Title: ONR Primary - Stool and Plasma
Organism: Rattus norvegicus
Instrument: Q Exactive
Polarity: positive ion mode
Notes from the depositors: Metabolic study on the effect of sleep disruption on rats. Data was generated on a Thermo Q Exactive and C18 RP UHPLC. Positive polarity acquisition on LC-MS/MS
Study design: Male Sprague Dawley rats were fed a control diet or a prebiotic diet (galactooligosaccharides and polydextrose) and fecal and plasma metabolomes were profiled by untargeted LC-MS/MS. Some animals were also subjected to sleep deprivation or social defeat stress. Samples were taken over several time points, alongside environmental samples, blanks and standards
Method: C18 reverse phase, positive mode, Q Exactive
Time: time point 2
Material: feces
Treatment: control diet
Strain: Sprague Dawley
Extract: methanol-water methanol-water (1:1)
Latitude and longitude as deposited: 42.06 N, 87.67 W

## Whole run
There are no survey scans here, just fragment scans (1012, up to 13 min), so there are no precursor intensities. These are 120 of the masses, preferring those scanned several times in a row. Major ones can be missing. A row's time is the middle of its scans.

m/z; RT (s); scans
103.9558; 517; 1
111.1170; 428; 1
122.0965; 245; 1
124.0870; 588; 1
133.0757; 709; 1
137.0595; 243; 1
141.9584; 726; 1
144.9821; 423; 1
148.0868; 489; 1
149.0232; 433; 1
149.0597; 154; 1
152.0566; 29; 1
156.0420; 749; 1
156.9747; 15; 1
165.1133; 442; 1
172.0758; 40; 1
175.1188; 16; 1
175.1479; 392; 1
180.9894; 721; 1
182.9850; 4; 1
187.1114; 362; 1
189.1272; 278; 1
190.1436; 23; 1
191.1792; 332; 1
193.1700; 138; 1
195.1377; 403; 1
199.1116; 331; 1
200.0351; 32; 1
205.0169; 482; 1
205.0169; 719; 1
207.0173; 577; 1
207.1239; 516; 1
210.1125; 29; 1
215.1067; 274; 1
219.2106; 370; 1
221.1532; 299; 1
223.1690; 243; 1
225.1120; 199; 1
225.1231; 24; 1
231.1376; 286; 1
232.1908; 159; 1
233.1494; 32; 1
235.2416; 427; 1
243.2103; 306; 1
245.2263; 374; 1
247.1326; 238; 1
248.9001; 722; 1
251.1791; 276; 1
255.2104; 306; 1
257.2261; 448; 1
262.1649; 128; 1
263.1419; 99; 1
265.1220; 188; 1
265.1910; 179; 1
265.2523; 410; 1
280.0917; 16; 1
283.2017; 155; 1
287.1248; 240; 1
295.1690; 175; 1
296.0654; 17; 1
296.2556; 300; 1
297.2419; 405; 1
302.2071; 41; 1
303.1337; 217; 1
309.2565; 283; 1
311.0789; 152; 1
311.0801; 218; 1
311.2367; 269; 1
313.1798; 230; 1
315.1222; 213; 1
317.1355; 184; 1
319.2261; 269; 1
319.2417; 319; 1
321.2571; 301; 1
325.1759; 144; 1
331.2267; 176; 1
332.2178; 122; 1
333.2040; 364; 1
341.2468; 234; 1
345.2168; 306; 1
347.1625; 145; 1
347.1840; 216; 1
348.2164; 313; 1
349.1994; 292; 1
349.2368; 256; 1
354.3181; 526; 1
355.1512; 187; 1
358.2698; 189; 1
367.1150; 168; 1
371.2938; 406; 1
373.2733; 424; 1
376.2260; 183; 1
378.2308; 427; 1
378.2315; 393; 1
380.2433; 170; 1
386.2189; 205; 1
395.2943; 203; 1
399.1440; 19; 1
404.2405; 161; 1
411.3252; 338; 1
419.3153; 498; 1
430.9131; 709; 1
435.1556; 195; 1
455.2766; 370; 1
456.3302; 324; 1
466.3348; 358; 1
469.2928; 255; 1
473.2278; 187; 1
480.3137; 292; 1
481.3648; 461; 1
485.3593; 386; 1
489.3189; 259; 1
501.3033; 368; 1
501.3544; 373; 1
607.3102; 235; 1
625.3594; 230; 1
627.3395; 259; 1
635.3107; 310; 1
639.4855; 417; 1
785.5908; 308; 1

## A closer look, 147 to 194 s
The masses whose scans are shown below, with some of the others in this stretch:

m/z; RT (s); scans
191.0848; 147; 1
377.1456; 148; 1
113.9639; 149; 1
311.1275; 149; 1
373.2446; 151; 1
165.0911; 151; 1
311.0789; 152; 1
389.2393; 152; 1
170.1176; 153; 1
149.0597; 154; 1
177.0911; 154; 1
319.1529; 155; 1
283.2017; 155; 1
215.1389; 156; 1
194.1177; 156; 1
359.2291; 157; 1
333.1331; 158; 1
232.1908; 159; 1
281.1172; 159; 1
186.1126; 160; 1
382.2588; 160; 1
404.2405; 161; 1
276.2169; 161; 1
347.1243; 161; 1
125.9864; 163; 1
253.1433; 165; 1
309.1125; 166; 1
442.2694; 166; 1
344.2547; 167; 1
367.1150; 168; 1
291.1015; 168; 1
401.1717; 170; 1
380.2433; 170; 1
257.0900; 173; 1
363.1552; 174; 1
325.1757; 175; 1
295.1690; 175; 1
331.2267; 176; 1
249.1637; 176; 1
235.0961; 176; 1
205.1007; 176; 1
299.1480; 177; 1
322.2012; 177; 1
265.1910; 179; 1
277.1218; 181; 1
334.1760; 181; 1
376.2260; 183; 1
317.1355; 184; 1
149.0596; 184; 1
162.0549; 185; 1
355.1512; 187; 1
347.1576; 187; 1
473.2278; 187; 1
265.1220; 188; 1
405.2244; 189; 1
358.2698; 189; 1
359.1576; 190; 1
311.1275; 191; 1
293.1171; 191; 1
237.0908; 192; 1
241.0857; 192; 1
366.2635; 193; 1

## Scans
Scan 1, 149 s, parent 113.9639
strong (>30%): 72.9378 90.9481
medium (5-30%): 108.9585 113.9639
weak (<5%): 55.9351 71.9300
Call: Reads as iron adduct ion (FeC2H4NO+). (p = 0.97)

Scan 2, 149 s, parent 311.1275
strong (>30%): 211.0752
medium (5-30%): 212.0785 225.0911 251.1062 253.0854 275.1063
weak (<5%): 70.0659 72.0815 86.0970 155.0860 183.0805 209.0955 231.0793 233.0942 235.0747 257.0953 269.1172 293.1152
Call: Ion C19H19O4+, likely [M+H]+ of C19H18O4; structure open. (p = 0.80).
Structure candidates for C19H18O4 [M+H]+, most likely first: O=C1CCc2ccc(O)c(c2)-c2cc(ccc2O)CCC(=O)C1 (in silico): 0.11; O=C1C=CC(O)Cc2ccc(O)c(c2)-c2cc(ccc2O)CC1: 0.06; something else: 0.83
Peak assignments: 275.1063 = C19H15O2+ (2 H2O lost); 253.0854 = C16H13O3+ (C3H6O lost); 251.1062 = C17H15O2+ (C2H4O2 lost); 225.0911 = C15H13O2+ (C4H6O2 lost); 211.0752 = C14H11O2+

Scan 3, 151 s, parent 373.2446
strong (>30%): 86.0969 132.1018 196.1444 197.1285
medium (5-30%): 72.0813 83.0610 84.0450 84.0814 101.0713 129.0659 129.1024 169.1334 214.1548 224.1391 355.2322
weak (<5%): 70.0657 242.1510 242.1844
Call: Ion C17H33N4O5+, likely [M+H]+ of C17H32N4O5; structure open. (p = 0.99).
Structure candidates for C17H32N4O5 [M+H]+, most likely first: Gln-Ile-Leu, CCC(C)C(NC(=O)C(N)CCC(N)=O)C(=O)NC(CC(C)C)C(=O)O: 0.08; Gln-Leu-Ile, CCC(C)C(NC(=O)C(CC(C)C)NC(=O)C(N)CCC(N)=O)C(=O)O: 0.05; Gln-Leu-Leu, CC(C)CC(NC(=O)C(CC(C)C)NC(=O)C(N)CCC(N)=O)C(=O)O: 0.05; something else: 0.82
Peak assignments: 242.1510 = C11H20N3O3+; 224.1391 = C11H18N3O2+; 214.1548 = C10H20N3O2+; 197.1285 = C10H17N2O2+; 196.1444 = C10H18N3O+; 169.1334 = C9H17N2O+; 132.1018 = C6H14NO2+; 129.1024 = C6H13N2O+; 129.0659 = C5H9N2O2+; 101.0713 = C4H9N2O+; 86.0969 = C5H12N+; 84.0814 = C5H10N+; 84.0450 = C4H6NO+; 83.0610 = C4H7N2+; 72.0813 = C4H10N+; 70.0657 = C4H8N+

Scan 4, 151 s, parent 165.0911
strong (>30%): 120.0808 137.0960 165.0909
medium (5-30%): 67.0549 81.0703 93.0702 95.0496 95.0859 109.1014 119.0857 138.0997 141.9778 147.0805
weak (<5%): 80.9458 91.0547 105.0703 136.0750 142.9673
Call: Precursor loses CO to 137.0960. Low-mass fragments fit 137.0960 C9H13O+, 120.0808 C8H10N+, 119.0857 C9H11+, 109.1014 C8H13+, 95.0859 C7H11+, 95.0496 C6H7O+, 93.0702 C7H9+, 81.0703 C6H9+.

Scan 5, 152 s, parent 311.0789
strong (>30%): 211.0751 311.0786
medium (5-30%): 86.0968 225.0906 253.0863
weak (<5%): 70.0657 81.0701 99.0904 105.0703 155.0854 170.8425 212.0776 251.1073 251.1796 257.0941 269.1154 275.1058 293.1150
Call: Low-mass fragments fit 155.0854 C12H11+, 86.0968 C5H12N+, 81.0701 C6H9+. Tentative formulas, best first: C14H16ClN2O4+ 0.09.

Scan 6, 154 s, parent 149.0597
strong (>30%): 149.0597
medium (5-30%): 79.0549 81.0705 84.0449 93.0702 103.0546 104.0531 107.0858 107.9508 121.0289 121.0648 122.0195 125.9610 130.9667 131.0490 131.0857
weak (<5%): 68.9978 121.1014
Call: Ion formula C9H9O2+; adduct and structure open.

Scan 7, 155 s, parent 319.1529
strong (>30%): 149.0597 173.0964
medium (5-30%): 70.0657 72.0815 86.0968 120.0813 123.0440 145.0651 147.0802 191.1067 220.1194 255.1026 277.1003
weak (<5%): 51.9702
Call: Tentative composition C18H23O5+. (p = 0.70).
Peak assignments: 255.1026 = C16H15O3+; 191.1067 = C12H15O2+; 173.0964 = C12H13O+; 149.0597 = C9H9O2+; 147.0802 = C10H11O+; 145.0651 = C10H9O+; 123.0440 = C7H7O2+

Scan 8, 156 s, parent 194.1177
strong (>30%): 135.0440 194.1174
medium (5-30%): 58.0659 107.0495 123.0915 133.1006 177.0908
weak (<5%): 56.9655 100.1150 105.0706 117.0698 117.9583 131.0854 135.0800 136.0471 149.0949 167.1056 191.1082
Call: Tentatively (4-carboxyphenyl)methyl-trimethylazanium, C[N+](C)(C)Cc1ccc(C(=O)O)cc1 (C11H16NO2, [M]+). (p = 0.54).
Structure candidates for C11H16NO2 [M]+, most likely first: (4-carboxyphenyl)methyl-trimethylazanium, C[N+](C)(C)Cc1ccc(C(=O)O)cc1: 0.54; (3-carboxyphenyl)methyl-trimethylazanium, C[N+](C)(C)Cc1cccc(C(=O)O)c1: 0.06; something else: 0.40
Peak assignments: 194.1174 = C11H16NO2+ precursor; 177.0908 = C11H13O2+ (NH3 lost); 135.0800 = C9H11O+ (C2H5NO lost); 135.0440 = C8H7O2+ (C3H9N lost); 133.1006 = C10H13+ (CH3NO2 lost); 131.0854 = C10H11+ (CH5NO2 lost); 107.0495 = C7H7O+ (C4H9NO lost); 105.0706 = C8H9+ (C3H7NO2 lost); 58.0659 = C3H8N+

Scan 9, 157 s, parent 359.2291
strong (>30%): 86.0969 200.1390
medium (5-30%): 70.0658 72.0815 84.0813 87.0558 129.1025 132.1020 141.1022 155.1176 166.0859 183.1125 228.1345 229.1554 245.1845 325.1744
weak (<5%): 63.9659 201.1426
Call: [M+H]+ of C16H30N4O5; a weak lead is Asn-Ile-Leu, CCC(C)C(NC(=O)C(N)CC(N)=O)C(=O)NC(CC(C)C)C(=O)O or something close to it. (p = 0.52). Likely class: Polypeptides.
Peak assignments: 229.1554 = C11H21N2O3+; 228.1345 = C10H18N3O3+; 200.1390 = C9H18N3O2+; 183.1125 = C9H15N2O2+; 166.0859 = C9H12NO2+; 155.1176 = C8H15N2O+; 141.1022 = C7H13N2O+; 132.1020 = C6H14NO2+; 129.1025 = C6H13N2O+; 87.0558 = C3H7N2O+; 86.0969 = C5H12N+; 84.0813 = C5H10N+; 72.0815 = C4H10N+; 70.0658 = C4H8N+

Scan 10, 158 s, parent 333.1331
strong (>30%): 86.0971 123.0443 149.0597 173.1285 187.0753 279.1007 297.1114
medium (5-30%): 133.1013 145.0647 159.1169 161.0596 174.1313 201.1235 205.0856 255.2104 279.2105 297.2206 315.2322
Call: Precursor loses 2 H2O to 297.1114, C6H10O4 to 187.0753. Low-mass fragments fit 173.1285 C8H17N2O2+, 159.1169 C12H15+, 133.1013 C10H13+, 123.0443 C7H7O2+.

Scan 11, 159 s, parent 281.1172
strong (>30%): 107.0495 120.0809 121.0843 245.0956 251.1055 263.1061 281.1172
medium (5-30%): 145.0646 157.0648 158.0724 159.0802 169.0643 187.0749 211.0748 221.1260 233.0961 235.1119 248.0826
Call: Precursor loses H2O to 263.1061, 2 H2O to 245.0956, CH2O2 to 235.1119. Low-mass fragments fit 159.0802 C11H11O+, 145.0646 C10H9O+, 120.0809 C8H10N+, 107.0495 C7H7O+.

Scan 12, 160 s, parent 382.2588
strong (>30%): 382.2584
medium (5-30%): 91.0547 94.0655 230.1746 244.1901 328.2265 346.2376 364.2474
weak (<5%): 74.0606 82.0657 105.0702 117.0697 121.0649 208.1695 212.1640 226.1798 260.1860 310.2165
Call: Ion C21H36NO5+, likely [M+H]+ of C21H35NO5; structure open. (p = 0.98).
Peak assignments: 382.2584 = C21H36NO5+ precursor; 346.2376 = C21H32NO3+ (2 H2O lost); 328.2265 = C21H30NO2+ (3 H2O lost); 310.2165 = C21H28NO+; 260.1860 = C13H26NO4+; 244.1901 = C13H26NO3+; 230.1746 = C12H24NO3+; 226.1798 = C13H24NO2+; 212.1640 = C12H22NO2+; 208.1695 = C13H22NO+; 121.0649 = C8H9O+; 117.0697 = C9H9+; 105.0702 = C8H9+; 94.0655 = C6H8N+; 91.0547 = C7H7+; 82.0657 = C5H8N+; 74.0606 = C3H8NO+

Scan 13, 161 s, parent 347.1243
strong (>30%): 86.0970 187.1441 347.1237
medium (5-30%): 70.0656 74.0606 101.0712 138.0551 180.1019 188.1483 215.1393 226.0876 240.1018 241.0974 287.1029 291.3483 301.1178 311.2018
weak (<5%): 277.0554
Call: Tentative composition C17H19N2O6+. This scan alone may not settle the call.

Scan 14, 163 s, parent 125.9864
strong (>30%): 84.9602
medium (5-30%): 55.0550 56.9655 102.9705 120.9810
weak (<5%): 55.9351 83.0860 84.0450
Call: Reads as calcium adduct ion (CaC3H4NO2+). (p = 0.65)

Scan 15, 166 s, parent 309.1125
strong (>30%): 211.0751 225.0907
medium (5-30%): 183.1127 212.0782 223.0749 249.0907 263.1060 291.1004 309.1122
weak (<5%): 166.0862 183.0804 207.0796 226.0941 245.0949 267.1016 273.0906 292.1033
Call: Ion C19H17O4+, likely [M+H]+ of C19H16O4; structure open. (p = 0.85).
Structure candidates for C19H16O4 [M+H]+, most likely first: O=C1C=Cc2ccc(O)c(c2)-c2cc(ccc2O)CCC(=O)C1 (in silico): 0.13; O=C1C=CC(=O)Cc2ccc(O)c(c2)-c2cc(ccc2O)CC1 (in silico): 0.04; something else: 0.83
Peak assignments: 309.1122 = C19H17O4+ precursor; 263.1060 = C18H15O2+ (CH2O2 lost); 249.0907 = C17H13O2+ (C2H4O2 lost); 225.0907 = C15H13O2+ (C4H4O2 lost); 223.0749 = C15H11O2+ (C4H6O2 lost); 211.0751 = C14H11O2+ (C5H6O2 lost)

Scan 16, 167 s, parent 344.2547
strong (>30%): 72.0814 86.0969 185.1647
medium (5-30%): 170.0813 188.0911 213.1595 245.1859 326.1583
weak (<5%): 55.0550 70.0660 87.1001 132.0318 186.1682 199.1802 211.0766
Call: Ion C17H34N3O4+, likely [M+H]+ of C17H33N3O4; structure open. (p = 0.99). Likely class: Polypeptides.
Structure candidates for C17H33N3O4 [M+H]+, most likely first: Val-Ile-Ile, CCC(C)C(NC(=O)C(NC(=O)C(N)C(C)C)C(C)CC)C(=O)O: 0.06; Val-Ile-Leu, CCC(C)C(NC(=O)C(N)C(C)C)C(=O)NC(CC(C)C)C(=O)O: 0.04; Val-Leu-Ile, CCC(C)C(NC(=O)C(CC(C)C)NC(=O)C(N)C(C)C)C(=O)O: 0.03; something else: 0.87
Peak assignments: 245.1859 = C12H25N2O3+ (C5H9NO lost); 213.1595 = C11H21N2O2+; 188.0911 = C8H14NO4+; 185.1647 = C10H21N2O+; 170.0813 = C8H12NO3+; 86.0969 = C5H12N+; 72.0814 = C4H10N+

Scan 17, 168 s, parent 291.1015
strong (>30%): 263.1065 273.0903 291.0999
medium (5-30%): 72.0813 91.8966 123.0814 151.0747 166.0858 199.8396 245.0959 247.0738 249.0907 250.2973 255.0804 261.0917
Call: Elutes with scan 15, and the two masses fit one molecule, C19H16O4, as [M+H]+ there and [M+H-H2O]+ here. Going by this scan only: Precursor loses CO to 263.1065, CH2O to 261.0917, C2H2O to 249.0907, CH2O2 to 245.0959. Low-mass fragments fit 72.0813 C4H10N+.

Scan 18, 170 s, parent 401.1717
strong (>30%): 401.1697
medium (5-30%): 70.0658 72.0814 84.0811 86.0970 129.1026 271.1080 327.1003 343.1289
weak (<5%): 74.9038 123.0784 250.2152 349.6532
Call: Low-mass fragments fit 129.1026 C6H13N2O+, 86.0970 C5H12N+, 84.0811 C5H10N+.

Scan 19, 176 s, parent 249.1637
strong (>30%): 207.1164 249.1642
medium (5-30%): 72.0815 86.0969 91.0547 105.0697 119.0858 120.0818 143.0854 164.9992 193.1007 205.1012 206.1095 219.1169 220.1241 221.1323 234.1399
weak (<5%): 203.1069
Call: Precursor loses C2H4 to 221.1323, C3H6 to 207.1164, C4H8 to 193.1007. Low-mass fragments fit 143.0854 C11H11+, 119.0858 C9H11+, 105.0697 C8H9+, 91.0547 C7H7+, 86.0969 C5H12N+.

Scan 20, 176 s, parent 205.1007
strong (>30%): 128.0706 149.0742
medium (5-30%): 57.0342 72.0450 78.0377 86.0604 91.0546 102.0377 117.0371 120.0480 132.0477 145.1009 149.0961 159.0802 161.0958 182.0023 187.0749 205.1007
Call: Ion C8H17N2O2S+, likely [M+H]+ of C8H16N2O2S; structure open. (p = 0.90). Likely class: Carboxylic acids and derivatives.
Structure candidates for C8H16N2O2S [M+H]+, most likely first: CCC(=O)NCCC(=O)NCCS (in silico): 0.10; something else: 0.90
Peak assignments: 205.1007 = C8H17N2O2S+ precursor; 149.0742 = C5H13N2OS+ (C3H4O lost); 132.0477 = C5H10NOS+ (C3H7NO lost); 128.0706 = C6H10NO2+ (C2H7NS lost); 120.0480 = C4H10NOS+ (C4H7NO lost); 117.0371 = C5H9OS+ (C3H8N2O lost); 102.0377 = C4H8NS+; 91.0546 = C7H7+; 86.0604 = C4H8NO+; 78.0377 = C2H8NS+; 72.0450 = C3H6NO+; 57.0342 = C3H5O+

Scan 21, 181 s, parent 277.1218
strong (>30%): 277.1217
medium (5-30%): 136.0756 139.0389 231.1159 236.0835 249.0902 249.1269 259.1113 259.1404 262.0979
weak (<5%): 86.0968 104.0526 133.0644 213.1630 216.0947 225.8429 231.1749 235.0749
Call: Precursor loses H2O to 259.1113, CO to 249.1269, C2H4 to 249.0902, CH2O2 to 231.1159. Low-mass fragments fit 86.0968 C5H12N+. Tentative formulas, best first: C11H21N2O4S+ 0.27.

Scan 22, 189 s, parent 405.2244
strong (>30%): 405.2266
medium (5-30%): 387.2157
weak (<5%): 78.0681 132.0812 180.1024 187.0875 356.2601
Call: Tentative composition C21H34NaO6+. This scan alone may not settle the call.

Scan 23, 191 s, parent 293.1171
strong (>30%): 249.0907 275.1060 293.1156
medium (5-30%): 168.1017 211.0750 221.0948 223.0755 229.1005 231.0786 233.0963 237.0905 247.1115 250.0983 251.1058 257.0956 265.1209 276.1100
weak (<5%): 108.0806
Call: Precursor loses H2O to 275.1060, 2 H2O to 257.0956, CH2O2 to 247.1115. Tentative formulas, best first: C19H17O3+ 0.94. If C19H17O3+: assigned ions: 275.1060 C19H15O2+, 257.0956 C19H13O+, 249.0907 C17H13O2+, 247.1115 C18H15O+, 237.0905 C16H13O2+, 233.0963 C17H13O+, 229.1005 C18H13+, 223.0755 C15H11O2+, 211.0750 C14H11O2+. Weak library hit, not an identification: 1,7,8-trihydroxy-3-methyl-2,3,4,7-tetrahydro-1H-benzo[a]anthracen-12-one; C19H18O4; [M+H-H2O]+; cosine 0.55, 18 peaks.

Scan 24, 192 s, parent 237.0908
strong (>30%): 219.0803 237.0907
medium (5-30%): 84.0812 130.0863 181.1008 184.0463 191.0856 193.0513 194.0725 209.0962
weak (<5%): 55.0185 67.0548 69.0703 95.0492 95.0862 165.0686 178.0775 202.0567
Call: Precursor loses H2O to 219.0803, CO to 209.0962, CH2O2 to 191.0856. Low-mass fragments fit 130.0863 C6H12NO2+, 84.0812 C5H10N+, 69.0703 C5H9+, 67.0548 C5H7+. Tentative formulas, best first: C8H17N2O4S+ 0.08.

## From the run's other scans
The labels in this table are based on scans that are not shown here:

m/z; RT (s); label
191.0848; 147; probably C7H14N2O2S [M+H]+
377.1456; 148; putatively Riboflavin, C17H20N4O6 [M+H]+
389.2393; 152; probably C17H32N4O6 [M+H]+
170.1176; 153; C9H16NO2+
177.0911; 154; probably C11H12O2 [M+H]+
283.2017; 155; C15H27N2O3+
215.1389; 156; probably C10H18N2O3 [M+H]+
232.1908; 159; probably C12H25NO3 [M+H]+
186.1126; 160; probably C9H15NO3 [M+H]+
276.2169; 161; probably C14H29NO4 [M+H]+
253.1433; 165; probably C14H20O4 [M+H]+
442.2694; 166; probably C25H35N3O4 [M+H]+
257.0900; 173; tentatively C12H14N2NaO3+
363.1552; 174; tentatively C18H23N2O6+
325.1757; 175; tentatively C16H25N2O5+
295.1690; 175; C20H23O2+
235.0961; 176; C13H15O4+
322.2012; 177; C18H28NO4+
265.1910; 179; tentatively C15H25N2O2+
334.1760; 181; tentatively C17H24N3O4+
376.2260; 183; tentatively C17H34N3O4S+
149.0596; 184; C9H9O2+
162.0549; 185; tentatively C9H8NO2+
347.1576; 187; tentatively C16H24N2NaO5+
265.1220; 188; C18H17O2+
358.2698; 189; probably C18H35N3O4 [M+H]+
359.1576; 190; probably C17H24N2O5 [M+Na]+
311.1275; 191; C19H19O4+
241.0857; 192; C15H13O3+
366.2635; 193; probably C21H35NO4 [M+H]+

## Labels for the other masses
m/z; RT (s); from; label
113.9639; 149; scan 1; probably an iron adduct ion
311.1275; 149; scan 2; probably C19H18O4 [M+H]+
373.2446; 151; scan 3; probably C17H32N4O5 [M+H]+
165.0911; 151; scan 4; unknown
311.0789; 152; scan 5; unknown
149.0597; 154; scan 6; probably C9H9O2+
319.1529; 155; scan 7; tentatively C18H23O5+
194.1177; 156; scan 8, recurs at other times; tentatively (4-carboxyphenyl)methyl-trimethylazanium, C11H16NO2 [M]+, usually a lab contaminant (perhaps background, or a peak's tail)
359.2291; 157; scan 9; tentatively Asn-Ile-Leu or an isomer, C16H30N4O5 [M+H]+
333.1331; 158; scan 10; unknown
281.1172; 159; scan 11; unknown
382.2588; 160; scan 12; probably C21H35NO5 [M+H]+
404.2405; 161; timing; probably [M+Na]+ of the molecule that gives 382.2588 (C21H35NO5)
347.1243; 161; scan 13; tentatively C17H19N2O6+
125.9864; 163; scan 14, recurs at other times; probably a calcium adduct ion (perhaps background, or a peak's tail)
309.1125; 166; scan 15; probably C19H16O4 [M+H]+
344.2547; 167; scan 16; probably C17H33N3O4 [M+H]+
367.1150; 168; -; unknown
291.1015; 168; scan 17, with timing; probably [M+H-H2O]+ of the molecule that gives 309.1125 (C19H16O4)
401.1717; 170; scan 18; unknown
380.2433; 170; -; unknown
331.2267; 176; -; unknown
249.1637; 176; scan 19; unknown
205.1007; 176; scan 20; probably C8H16N2O2S [M+H]+
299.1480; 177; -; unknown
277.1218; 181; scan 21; unknown
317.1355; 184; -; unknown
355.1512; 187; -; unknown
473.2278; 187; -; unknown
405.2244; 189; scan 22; tentatively C21H34NaO6+
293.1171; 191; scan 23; unknown
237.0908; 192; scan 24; unknown

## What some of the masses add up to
- At 160 s, 2 masses probably come from one molecule, C21H35NO5: 382.2588 [M+H]+ and 404.2405 [M+Na]+.
- At 166 s, 2 masses probably come from one molecule, C19H16O4: 309.1125 [M+H]+ and 291.1015 [M+H-H2O]+.